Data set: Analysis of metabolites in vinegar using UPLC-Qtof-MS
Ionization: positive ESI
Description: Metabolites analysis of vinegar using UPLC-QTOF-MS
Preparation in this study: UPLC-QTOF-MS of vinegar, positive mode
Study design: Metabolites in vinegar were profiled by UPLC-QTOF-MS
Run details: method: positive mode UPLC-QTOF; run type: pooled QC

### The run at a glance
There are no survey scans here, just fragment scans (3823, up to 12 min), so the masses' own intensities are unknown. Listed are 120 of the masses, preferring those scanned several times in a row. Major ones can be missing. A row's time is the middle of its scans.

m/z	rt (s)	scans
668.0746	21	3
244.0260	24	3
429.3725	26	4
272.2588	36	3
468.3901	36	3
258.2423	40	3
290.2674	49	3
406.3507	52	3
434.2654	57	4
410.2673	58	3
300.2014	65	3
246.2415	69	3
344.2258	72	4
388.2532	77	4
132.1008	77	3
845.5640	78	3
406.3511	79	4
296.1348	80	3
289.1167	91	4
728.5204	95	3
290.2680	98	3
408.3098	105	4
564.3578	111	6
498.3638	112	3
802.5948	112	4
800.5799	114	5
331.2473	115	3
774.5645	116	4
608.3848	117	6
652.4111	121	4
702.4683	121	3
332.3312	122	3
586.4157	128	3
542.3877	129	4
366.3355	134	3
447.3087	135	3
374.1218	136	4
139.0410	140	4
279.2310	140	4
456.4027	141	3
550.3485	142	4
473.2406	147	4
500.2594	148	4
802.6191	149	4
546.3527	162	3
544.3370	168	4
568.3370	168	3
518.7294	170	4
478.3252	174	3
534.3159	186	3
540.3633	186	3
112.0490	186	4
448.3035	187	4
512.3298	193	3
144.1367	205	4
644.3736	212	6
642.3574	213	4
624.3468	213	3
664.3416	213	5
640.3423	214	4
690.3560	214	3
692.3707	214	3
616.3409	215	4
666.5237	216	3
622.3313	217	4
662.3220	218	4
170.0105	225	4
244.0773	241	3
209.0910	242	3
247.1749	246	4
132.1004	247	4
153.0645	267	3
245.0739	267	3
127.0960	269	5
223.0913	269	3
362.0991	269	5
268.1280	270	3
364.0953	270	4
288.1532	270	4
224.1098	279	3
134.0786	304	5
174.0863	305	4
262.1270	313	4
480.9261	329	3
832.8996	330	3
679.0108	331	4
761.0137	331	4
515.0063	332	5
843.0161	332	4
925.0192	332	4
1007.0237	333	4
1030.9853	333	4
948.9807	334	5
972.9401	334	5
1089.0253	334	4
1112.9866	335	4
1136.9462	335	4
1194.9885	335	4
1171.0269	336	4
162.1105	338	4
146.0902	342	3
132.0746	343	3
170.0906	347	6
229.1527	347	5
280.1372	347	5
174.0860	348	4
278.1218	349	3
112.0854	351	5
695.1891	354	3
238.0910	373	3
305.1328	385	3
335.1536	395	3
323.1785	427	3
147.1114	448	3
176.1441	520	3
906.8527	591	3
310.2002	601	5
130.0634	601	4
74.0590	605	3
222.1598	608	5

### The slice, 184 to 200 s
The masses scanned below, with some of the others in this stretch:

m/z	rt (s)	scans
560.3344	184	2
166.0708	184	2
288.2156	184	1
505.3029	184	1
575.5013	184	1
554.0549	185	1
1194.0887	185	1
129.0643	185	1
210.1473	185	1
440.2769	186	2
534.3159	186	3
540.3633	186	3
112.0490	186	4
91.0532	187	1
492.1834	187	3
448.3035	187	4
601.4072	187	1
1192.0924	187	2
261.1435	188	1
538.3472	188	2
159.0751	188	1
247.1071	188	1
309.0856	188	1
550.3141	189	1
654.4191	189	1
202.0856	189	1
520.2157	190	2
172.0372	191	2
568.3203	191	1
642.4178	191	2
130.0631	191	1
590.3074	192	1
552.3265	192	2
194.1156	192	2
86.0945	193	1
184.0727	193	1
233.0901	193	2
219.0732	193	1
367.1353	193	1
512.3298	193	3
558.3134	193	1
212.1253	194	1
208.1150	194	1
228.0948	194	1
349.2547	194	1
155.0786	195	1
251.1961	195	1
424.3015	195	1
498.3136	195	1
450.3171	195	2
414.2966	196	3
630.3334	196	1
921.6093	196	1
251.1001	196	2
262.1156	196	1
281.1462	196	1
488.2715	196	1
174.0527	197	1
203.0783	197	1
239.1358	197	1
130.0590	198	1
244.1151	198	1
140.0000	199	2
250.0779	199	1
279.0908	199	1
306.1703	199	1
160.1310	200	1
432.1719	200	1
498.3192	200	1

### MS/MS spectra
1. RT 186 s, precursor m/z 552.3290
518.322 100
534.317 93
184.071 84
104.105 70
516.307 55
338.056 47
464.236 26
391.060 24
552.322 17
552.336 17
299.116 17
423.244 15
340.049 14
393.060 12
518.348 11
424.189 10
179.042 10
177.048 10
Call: Ion formula probably C26H51NO9P+. Another ion of the same compound would help confirm this.
Peaks: 552.322 precursor; 534.317 C26H49NO8P+ (H2O lost); 516.307 C26H47NO7P+ (2 H2O lost); 464.236 C21H39NO8P+ (C5H12O lost); 184.071 C5H15NO4P+; 104.105 C5H14NO+

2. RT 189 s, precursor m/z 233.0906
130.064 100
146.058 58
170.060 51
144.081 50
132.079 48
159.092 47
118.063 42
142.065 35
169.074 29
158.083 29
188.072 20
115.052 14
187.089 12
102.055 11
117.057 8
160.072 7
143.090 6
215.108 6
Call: [M+H]+ of C12H12N2O3; best candidate, uncertain: O=CNC(Cc1c[nH]c2ccccc12)C(=O)O.
Peaks: 170.060 C11H8NO+ (CH5NO2 lost); 169.074 C11H9N2+ (CH2O2 + H2O lost); 159.092 C10H11N2+ (C2H2O3 lost); 146.058 C9H8NO+ (C3H5NO2 lost); 144.081 C10H10N+ (C2H3NO3 lost); 142.065 C10H8N+ (C2H5NO3 lost); 132.079 C9H10N+; 130.064 C9H8N+; 118.063 C8H8N+; 115.052 C9H7+; 102.055 C4H8NO2+
Candidates for C12H12N2O3 [M+H]+, with the chance of each: O=CNC(Cc1c[nH]c2ccccc12)C(=O)O 0.52; not listed 0.48

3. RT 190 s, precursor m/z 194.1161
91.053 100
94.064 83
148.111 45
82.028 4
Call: Ion C11H16NO2+, likely [M+H]+ of C11H15NO2; structure open.
Peaks: 148.111 C10H14N+ (CH2O2 lost); 94.064 C6H8N+; 91.053 C7H7+
Candidates for C11H15NO2 [M+H]+, with the chance of each: 2-amino-5-phenylpentanoic acid, NC(CCCc1ccccc1)C(=O)O 0.06; methyl 2-(benzylamino)propanoate, COC(=O)C(C)NCc1ccccc1 0.03; 2-(3-phenylpropylamino)acetic acid, O=C(O)CNCCCc1ccccc1 (in silico) 0.03; not listed 0.88

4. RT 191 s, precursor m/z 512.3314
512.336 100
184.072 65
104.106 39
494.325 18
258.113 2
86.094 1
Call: A weak lead: LPC 16:0;O, C24H50NO8P, [M+H]+.
Peaks: 512.336 precursor; 494.325 C24H49NO7P+ (H2O lost); 184.072 C5H15NO4P+; 104.106 C5H14NO+

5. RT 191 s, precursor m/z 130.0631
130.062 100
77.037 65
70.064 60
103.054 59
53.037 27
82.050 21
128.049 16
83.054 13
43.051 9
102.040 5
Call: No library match. Tentative formulas, best first: C9H8N+, score 0.69. Under C9H8N+: peaks explained: 103.054 C8H7+, 77.037 C6H5+, 53.037 C4H5+.

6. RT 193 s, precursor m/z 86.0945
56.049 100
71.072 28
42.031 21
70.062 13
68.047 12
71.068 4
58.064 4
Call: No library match. Tentative formulas, best first: C5H12N+, score 0.20. Small ions: 56.049 C3H6N+.

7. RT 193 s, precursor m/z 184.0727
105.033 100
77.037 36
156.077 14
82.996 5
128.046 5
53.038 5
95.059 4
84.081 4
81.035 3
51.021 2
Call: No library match. Tentative formulas, best first: C12H10NO+, score 0.38; C5H15NO4P+, score 0.09. Neutral losses: CO to 156.077.

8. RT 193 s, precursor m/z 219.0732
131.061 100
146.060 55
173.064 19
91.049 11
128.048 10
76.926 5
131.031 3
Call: The ion is C11H11N2O3+.
Peaks: 146.060 C9H8NO+ (C2H3NO2 lost); 131.061 C8H7N2+ (C3H4O3 lost); 128.048 C9H6N+ (C2H5NO3 lost)

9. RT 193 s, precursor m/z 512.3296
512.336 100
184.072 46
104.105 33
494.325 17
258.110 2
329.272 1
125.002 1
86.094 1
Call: The ion is C24H51NO8P+. Class: Glycerophospholipids.
Peaks: 512.336 precursor; 494.325 C24H49NO7P+ (H2O lost); 184.072 C5H15NO4P+; 104.105 C5H14NO+

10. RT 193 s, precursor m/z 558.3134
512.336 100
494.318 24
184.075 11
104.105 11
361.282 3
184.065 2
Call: Ion formula probably C26H50NNaO8P+. Another ion of the same compound would help confirm this.

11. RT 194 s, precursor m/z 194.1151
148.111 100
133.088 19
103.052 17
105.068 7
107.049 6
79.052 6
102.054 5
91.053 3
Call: Ion C11H16NO2+, likely [M+H]+ of C11H15NO2; structure open. Class: Carboxylic acids and derivatives.
Peaks: 148.111 C10H14N+ (CH2O2 lost); 107.049 C7H7O+ (C4H9NO lost); 105.068 C8H9+ (C3H7NO2 lost); 103.052 C8H7+ (C3H9NO2 lost); 102.054 C4H8NO2+ (C7H8 lost); 79.052 C6H7+
Candidates for C11H15NO2 [M+H]+, with the chance of each: N,N-Dimethyl-phenylalanine, CN(C)C(Cc1ccccc1)C(=O)O 0.35; not listed 0.65

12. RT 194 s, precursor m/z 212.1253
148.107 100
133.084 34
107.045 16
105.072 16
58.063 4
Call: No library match. Tentative formulas, best first: C11H18NO3+, score 0.22.

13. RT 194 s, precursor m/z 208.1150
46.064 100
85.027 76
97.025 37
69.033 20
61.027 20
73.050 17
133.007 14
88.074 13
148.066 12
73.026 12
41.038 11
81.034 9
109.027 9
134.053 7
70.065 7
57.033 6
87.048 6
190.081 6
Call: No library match. No confident formula. Neutral losses: C6H10O5 to 46.064. Small ions: 88.074 C4H10NO+, 73.026 C3H5O2+, 70.065 C4H8N+, 61.027 C2H5O2+, 57.033 C3H5O+, 46.064 C2H8N+, 41.038 C3H5+.

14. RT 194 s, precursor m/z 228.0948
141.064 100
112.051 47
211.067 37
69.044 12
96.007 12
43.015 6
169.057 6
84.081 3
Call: Ion formula probably C9H14N3O4+. Another ion of the same compound would help confirm this.
Peaks: 141.064 C6H9N2O2+ (C3H5NO2 lost); 96.007 C4H2NO2+; 69.044 C3H5N2+

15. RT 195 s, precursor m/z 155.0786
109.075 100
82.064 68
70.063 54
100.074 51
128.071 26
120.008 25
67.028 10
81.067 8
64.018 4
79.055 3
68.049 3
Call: Likely 1-(cyanomethyl)pyrrolidine-2-carboxylic acid, N#CCN1CCCC1C(=O)O (C7H10N2O2, [M+H]+). Class: Carboxylic acids and derivatives.
Peaks: 128.071 C6H10NO2+ (HCN lost); 109.075 C6H9N2+ (CH2O2 lost); 100.074 C5H10NO+ (C2HNO lost); 82.064 C5H8N+ (C2H3NO2 lost); 70.063 C4H8N+ pyrrolinium (proline/pyrrolidine immonium); 67.028 C3H3N2+ (C4H8O2 lost)
Candidates for C7H10N2O2 [M+H]+, with the chance of each: 1-(cyanomethyl)pyrrolidine-2-carboxylic acid, N#CCN1CCCC1C(=O)O 0.71; not listed 0.29

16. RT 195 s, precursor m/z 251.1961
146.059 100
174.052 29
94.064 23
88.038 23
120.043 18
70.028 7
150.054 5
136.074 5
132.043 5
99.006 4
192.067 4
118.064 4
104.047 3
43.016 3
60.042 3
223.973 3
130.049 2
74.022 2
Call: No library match. No confident formula.

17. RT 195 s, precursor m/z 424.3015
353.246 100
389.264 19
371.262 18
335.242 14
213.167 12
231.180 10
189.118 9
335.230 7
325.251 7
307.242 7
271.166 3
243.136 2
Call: Likely 3-alpha-7-beta-12-keto, CC(CCC(=O)O)C1CCC2C3C(O)CC4CC(O)CCC4(C)C3CC(=O)C12C (C24H38O5, [M+NH4]+).
Peaks: 389.264 C24H37O4+ (H2O + NH3 lost); 353.246 C24H33O2+; 325.251 C23H33O+; 307.242 C23H31+
Candidates for C24H38O5 [M+NH4]+, with the chance of each: 3-alpha-7-beta-12-keto, CC(CCC(=O)O)C1CCC2C3C(O)CC4CC(O)CCC4(C)C3CC(=O)C12C 0.79; CC(CCC(=O)O)C1CC(=O)C2C3CCC4CC(O)CCC4(C)C3CC(O)C12C 0.05; 3alpha,12beta-Dihydroxy-11-oxo-5beta-cholan-24-oic Acid, CC(CCC(=O)O)C1CCC2C3CCC4CC(O)CCC4(C)C3C(=O)C(O)C12C 0.04; not listed 0.12

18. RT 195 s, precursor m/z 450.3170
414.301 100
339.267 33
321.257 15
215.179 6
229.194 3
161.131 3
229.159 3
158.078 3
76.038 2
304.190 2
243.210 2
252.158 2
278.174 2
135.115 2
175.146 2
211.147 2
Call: Glycoursodeoxycholic acid, CC(CCC(=O)NCC(=O)O)C1CCC2C3C(O)CC4CC(O)CCC4(C)C3CCC12C or a close isomer (C26H43NO5, [M+H]+). Class: Steroids and steroid derivatives.
Peaks: 414.301 C26H40NO3+ (2 H2O lost); 339.267 C24H35O+; 321.257 C24H33+; 215.179 C16H23+

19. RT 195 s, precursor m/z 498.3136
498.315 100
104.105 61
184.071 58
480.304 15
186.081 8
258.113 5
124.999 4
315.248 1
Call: A weak lead: LPC 15:0;O, C23H48NO8P, [M+H]+. This scan alone may not settle the call.
Peaks: 498.315 precursor; 480.304 C23H47NO7P+ (H2O lost); 184.071 C5H15NO4P+; 124.999 C2H6O4P+; 104.105 C5H14NO+

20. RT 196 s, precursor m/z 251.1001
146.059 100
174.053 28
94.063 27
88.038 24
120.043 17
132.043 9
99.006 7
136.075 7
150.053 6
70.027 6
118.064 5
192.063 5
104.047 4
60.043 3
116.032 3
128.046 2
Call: Likely 2-acetamido-4-(2-aminophenyl)-4-oxobutanoic acid, CC(=O)NC(CC(=O)c1ccccc1N)C(=O)O (C12H14N2O4, [M+H]+). Class: Organooxygen compounds.
Peaks: 192.063 C10H10NO3+ (C2H5NO lost); 174.053 C10H8NO2+ (C2H7NO2 lost); 150.053 C8H8NO2+; 146.059 C9H8NO+; 136.075 C8H10NO+; 132.043 C8H6NO+; 120.043 C7H6NO+; 118.064 C8H8N+; 104.047 C7H6N+; 99.006 C4H3O3+; 94.063 C6H8N+; 88.038 C3H6NO2+; 70.027 C3H4NO+
Candidates for C12H14N2O4 [M+H]+, with the chance of each: 2-acetamido-4-(2-aminophenyl)-4-oxobutanoic acid, CC(=O)NC(CC(=O)c1ccccc1N)C(=O)O 0.84; not listed 0.16

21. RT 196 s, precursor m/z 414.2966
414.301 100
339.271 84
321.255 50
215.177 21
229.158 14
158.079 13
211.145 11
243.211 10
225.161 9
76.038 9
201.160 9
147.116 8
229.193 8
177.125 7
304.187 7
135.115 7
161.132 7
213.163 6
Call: Comes out with scan 18, and together they fit one molecule, C26H43NO5, as [M+H]+ there and [M+H-2H2O]+ here. The ion is then C26H40NO3+.
Peaks: 414.301 precursor; 321.255 C24H33+ (C2H7NO3 lost); 304.187 C18H26NO3+; 243.211 C18H27+; 229.193 C17H25+; 229.158 C16H21O+; 225.161 C17H21+; 215.177 C16H23+; 213.163 C16H21+; 211.145 C16H19+; 201.160 C15H21+; 177.125 C12H17O+; 161.132 C12H17+; 158.079 C7H12NO3+; 147.116 C11H15+; 135.115 C10H15+; 76.038 C2H6NO2+

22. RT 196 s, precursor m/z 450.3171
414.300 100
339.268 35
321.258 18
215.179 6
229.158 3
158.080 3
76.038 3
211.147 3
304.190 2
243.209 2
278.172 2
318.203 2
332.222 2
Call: Glycoursodeoxycholic acid, CC(CCC(=O)NCC(=O)O)C1CCC2C3C(O)CC4CC(O)CCC4(C)C3CCC12C or a close isomer (C26H43NO5, [M+H]+).
Peaks: 414.300 C26H40NO3+ (2 H2O lost); 339.268 C24H35O+; 215.179 C16H23+

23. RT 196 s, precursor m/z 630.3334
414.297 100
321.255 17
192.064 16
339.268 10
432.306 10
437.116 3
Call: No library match. Tentative formulas, best first: C27H52NO15+, score 0.09.

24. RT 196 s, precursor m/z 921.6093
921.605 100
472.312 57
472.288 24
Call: Elutes with scan 18, and the two masses fit one molecule, C26H43NO5, as [M+H]+ there and [2M+Na]+ here. Glycoursodeoxycholic acid, CC(CCC(=O)NCC(=O)O)C1CCC2C3C(O)CC4CC(O)CCC4(C)C3CCC12C or a close isomer (C26H43NO5, [2M+Na]+). Class: Steroids and steroid derivatives. Another ion of the same compound would help confirm this.

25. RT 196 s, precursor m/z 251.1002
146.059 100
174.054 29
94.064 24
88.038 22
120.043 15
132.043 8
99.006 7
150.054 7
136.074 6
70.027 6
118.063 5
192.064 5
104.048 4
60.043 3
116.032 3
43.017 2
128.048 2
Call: [M+H]+ of C12H14N2O4; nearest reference CC(=O)NC(CC(=O)c1ccccc1N)C(=O)O, or a close isomer.
Peaks: 192.064 C10H10NO3+ (C2H5NO lost); 174.054 C10H8NO2+ (C2H7NO2 lost); 150.054 C8H8NO2+; 146.059 C9H8NO+; 136.074 C8H10NO+; 132.043 C8H6NO+; 120.043 C7H6NO+; 116.032 C4H6NO3+; 104.048 C7H6N+; 99.006 C4H3O3+; 94.064 C6H8N+; 88.038 C3H6NO2+; 70.027 C3H4NO+; 60.043 C2H6NO+

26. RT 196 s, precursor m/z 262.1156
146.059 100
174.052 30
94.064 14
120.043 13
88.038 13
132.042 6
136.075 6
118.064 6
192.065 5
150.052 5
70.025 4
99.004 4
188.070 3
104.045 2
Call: Ion formula probably C13H16N3O3+.
Peaks: 192.065 C10H10NO3+ (C3H6N2 lost); 174.052 C10H8NO2+ (C3H8N2O lost); 150.052 C8H8NO2+; 146.059 C9H8NO+; 136.075 C8H10NO+; 132.042 C8H6NO+; 120.043 C7H6NO+; 118.064 C8H8N+; 94.064 C6H8N+; 88.038 C3H6NO2+

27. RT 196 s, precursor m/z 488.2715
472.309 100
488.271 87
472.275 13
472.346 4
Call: Elutes with scan 18, and the two masses fit one molecule, C26H43NO5, as [M+H]+ there and [M+K]+ here. The ion is then C26H43KNO5+.

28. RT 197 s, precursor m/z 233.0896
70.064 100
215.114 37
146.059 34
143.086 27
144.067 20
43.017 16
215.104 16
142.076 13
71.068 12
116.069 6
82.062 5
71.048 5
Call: Ion C12H13N2O3+, likely [M+H]+ of C12H12N2O3; structure open. Class: Carboxylic acids and derivatives. This scan alone may not settle the call.
Peaks: 146.059 C9H8NO+ (C3H5NO2 lost); 143.086 C11H11+ (CH2N2O3 lost); 71.048 C4H7O+; 70.064 C4H8N+; 43.017 C2H3O+
Candidates for C12H12N2O3 [M+H]+, with the chance of each: O=CNC(Cc1c[nH]c2ccccc12)C(=O)O 0.48; not listed 0.52

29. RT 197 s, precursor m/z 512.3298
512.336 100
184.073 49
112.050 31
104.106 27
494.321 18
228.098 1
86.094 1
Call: A weak lead: LPC 16:0;O, C24H50NO8P, [M+H]+. This scan alone may not settle the call.
Peaks: 512.336 precursor; 494.321 C24H49NO7P+ (H2O lost); 104.106 C5H14NO+

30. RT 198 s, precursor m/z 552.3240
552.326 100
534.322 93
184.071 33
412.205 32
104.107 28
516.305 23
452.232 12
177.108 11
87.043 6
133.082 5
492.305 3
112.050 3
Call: A weak lead: LPC 18:2;O2, C26H50NO9P, [M+H]+.
Peaks: 552.326 precursor; 534.322 C26H49NO8P+ (H2O lost); 516.305 C26H47NO7P+ (2 H2O lost); 412.205 C17H35NO8P+; 184.071 C5H15NO4P+; 104.107 C5H14NO+; 87.043 C4H7O2+

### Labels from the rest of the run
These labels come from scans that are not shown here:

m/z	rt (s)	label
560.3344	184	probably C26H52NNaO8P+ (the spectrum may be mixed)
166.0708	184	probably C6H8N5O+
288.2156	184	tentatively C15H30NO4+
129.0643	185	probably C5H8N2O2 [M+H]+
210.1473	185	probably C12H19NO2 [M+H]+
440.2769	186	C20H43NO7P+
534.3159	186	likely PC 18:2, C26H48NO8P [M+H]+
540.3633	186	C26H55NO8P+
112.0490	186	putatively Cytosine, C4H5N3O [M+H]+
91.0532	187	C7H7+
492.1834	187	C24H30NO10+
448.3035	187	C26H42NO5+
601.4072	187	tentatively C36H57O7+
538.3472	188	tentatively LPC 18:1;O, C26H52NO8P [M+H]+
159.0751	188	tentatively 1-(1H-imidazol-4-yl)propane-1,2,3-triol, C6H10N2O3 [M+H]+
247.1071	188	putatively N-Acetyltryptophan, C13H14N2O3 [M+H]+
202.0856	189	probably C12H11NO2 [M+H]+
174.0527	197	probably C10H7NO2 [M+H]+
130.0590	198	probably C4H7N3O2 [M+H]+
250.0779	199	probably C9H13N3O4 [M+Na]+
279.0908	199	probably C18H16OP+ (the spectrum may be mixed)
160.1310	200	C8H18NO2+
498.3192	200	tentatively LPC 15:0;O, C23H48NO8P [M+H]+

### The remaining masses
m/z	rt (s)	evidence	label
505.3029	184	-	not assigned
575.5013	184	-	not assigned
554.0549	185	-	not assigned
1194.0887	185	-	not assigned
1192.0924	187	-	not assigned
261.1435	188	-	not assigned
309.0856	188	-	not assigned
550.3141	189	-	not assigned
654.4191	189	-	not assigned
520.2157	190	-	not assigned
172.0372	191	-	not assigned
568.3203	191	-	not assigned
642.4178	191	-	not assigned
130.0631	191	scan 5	not assigned
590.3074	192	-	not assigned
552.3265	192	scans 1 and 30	tentatively LPC 18:2;O2, C26H50NO9P [M+H]+
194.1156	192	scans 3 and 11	probably C11H15NO2 [M+H]+
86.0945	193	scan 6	not assigned
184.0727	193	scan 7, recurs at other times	not assigned (perhaps background, or a peak's tail)
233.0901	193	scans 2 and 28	tentatively O=CNC(Cc1c[nH]c2ccccc12)C(=O)O, C12H12N2O3 [M+H]+
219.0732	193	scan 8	C11H11N2O3+
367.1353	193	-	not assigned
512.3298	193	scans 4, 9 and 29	tentatively LPC 16:0;O, C24H50NO8P [M+H]+
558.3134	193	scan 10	tentatively C26H50NNaO8P+
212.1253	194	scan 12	not assigned
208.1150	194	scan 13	not assigned
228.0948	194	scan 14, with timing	probably [M+H]+ of the molecule that gives 250.0779 (C9H13N3O4)
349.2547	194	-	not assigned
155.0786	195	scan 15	likely 1-(cyanomethyl)pyrrolidine-2-carboxylic acid, C7H10N2O2 [M+H]+
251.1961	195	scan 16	not assigned
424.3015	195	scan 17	likely 3-alpha-7-beta-12-keto, C24H38O5 [M+NH4]+
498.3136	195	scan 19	tentatively LPC 15:0;O, C23H48NO8P [M+H]+
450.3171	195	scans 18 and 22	Glycoursodeoxycholic acid or an isomer, C26H43NO5 [M+H]+
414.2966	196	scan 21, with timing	probably [M+H-2H2O]+ of the molecule that gives 450.3171 (Glycoursodeoxycholic acid or an isomer)
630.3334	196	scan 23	not assigned
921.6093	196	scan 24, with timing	probably [2M+Na]+ of the molecule that gives 450.3171 (Glycoursodeoxycholic acid or an isomer)
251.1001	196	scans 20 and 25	likely 2-acetamido-4-(2-aminophenyl)-4-oxobutanoic acid, C12H14N2O4 [M+H]+
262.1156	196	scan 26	tentatively C13H16N3O3+
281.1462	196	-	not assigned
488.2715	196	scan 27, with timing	probably [M+K]+ of the molecule that gives 450.3171 (Glycoursodeoxycholic acid or an isomer)
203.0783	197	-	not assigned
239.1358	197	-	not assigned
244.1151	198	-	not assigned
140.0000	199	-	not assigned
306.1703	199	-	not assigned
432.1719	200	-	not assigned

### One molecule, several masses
- At 195 s, 4 masses probably come from one molecule, Glycoursodeoxycholic acid or an isomer (C26H43NO5): 450.3171 [M+H]+, 488.2715 [M+K]+, 414.2966 [M+H-2H2O]+ and 921.6093 [2M+Na]+.
- At 199 s, 2 masses probably come from one molecule, C9H13N3O4: 250.0779 [M+Na]+ and 228.0948 [M+H]+.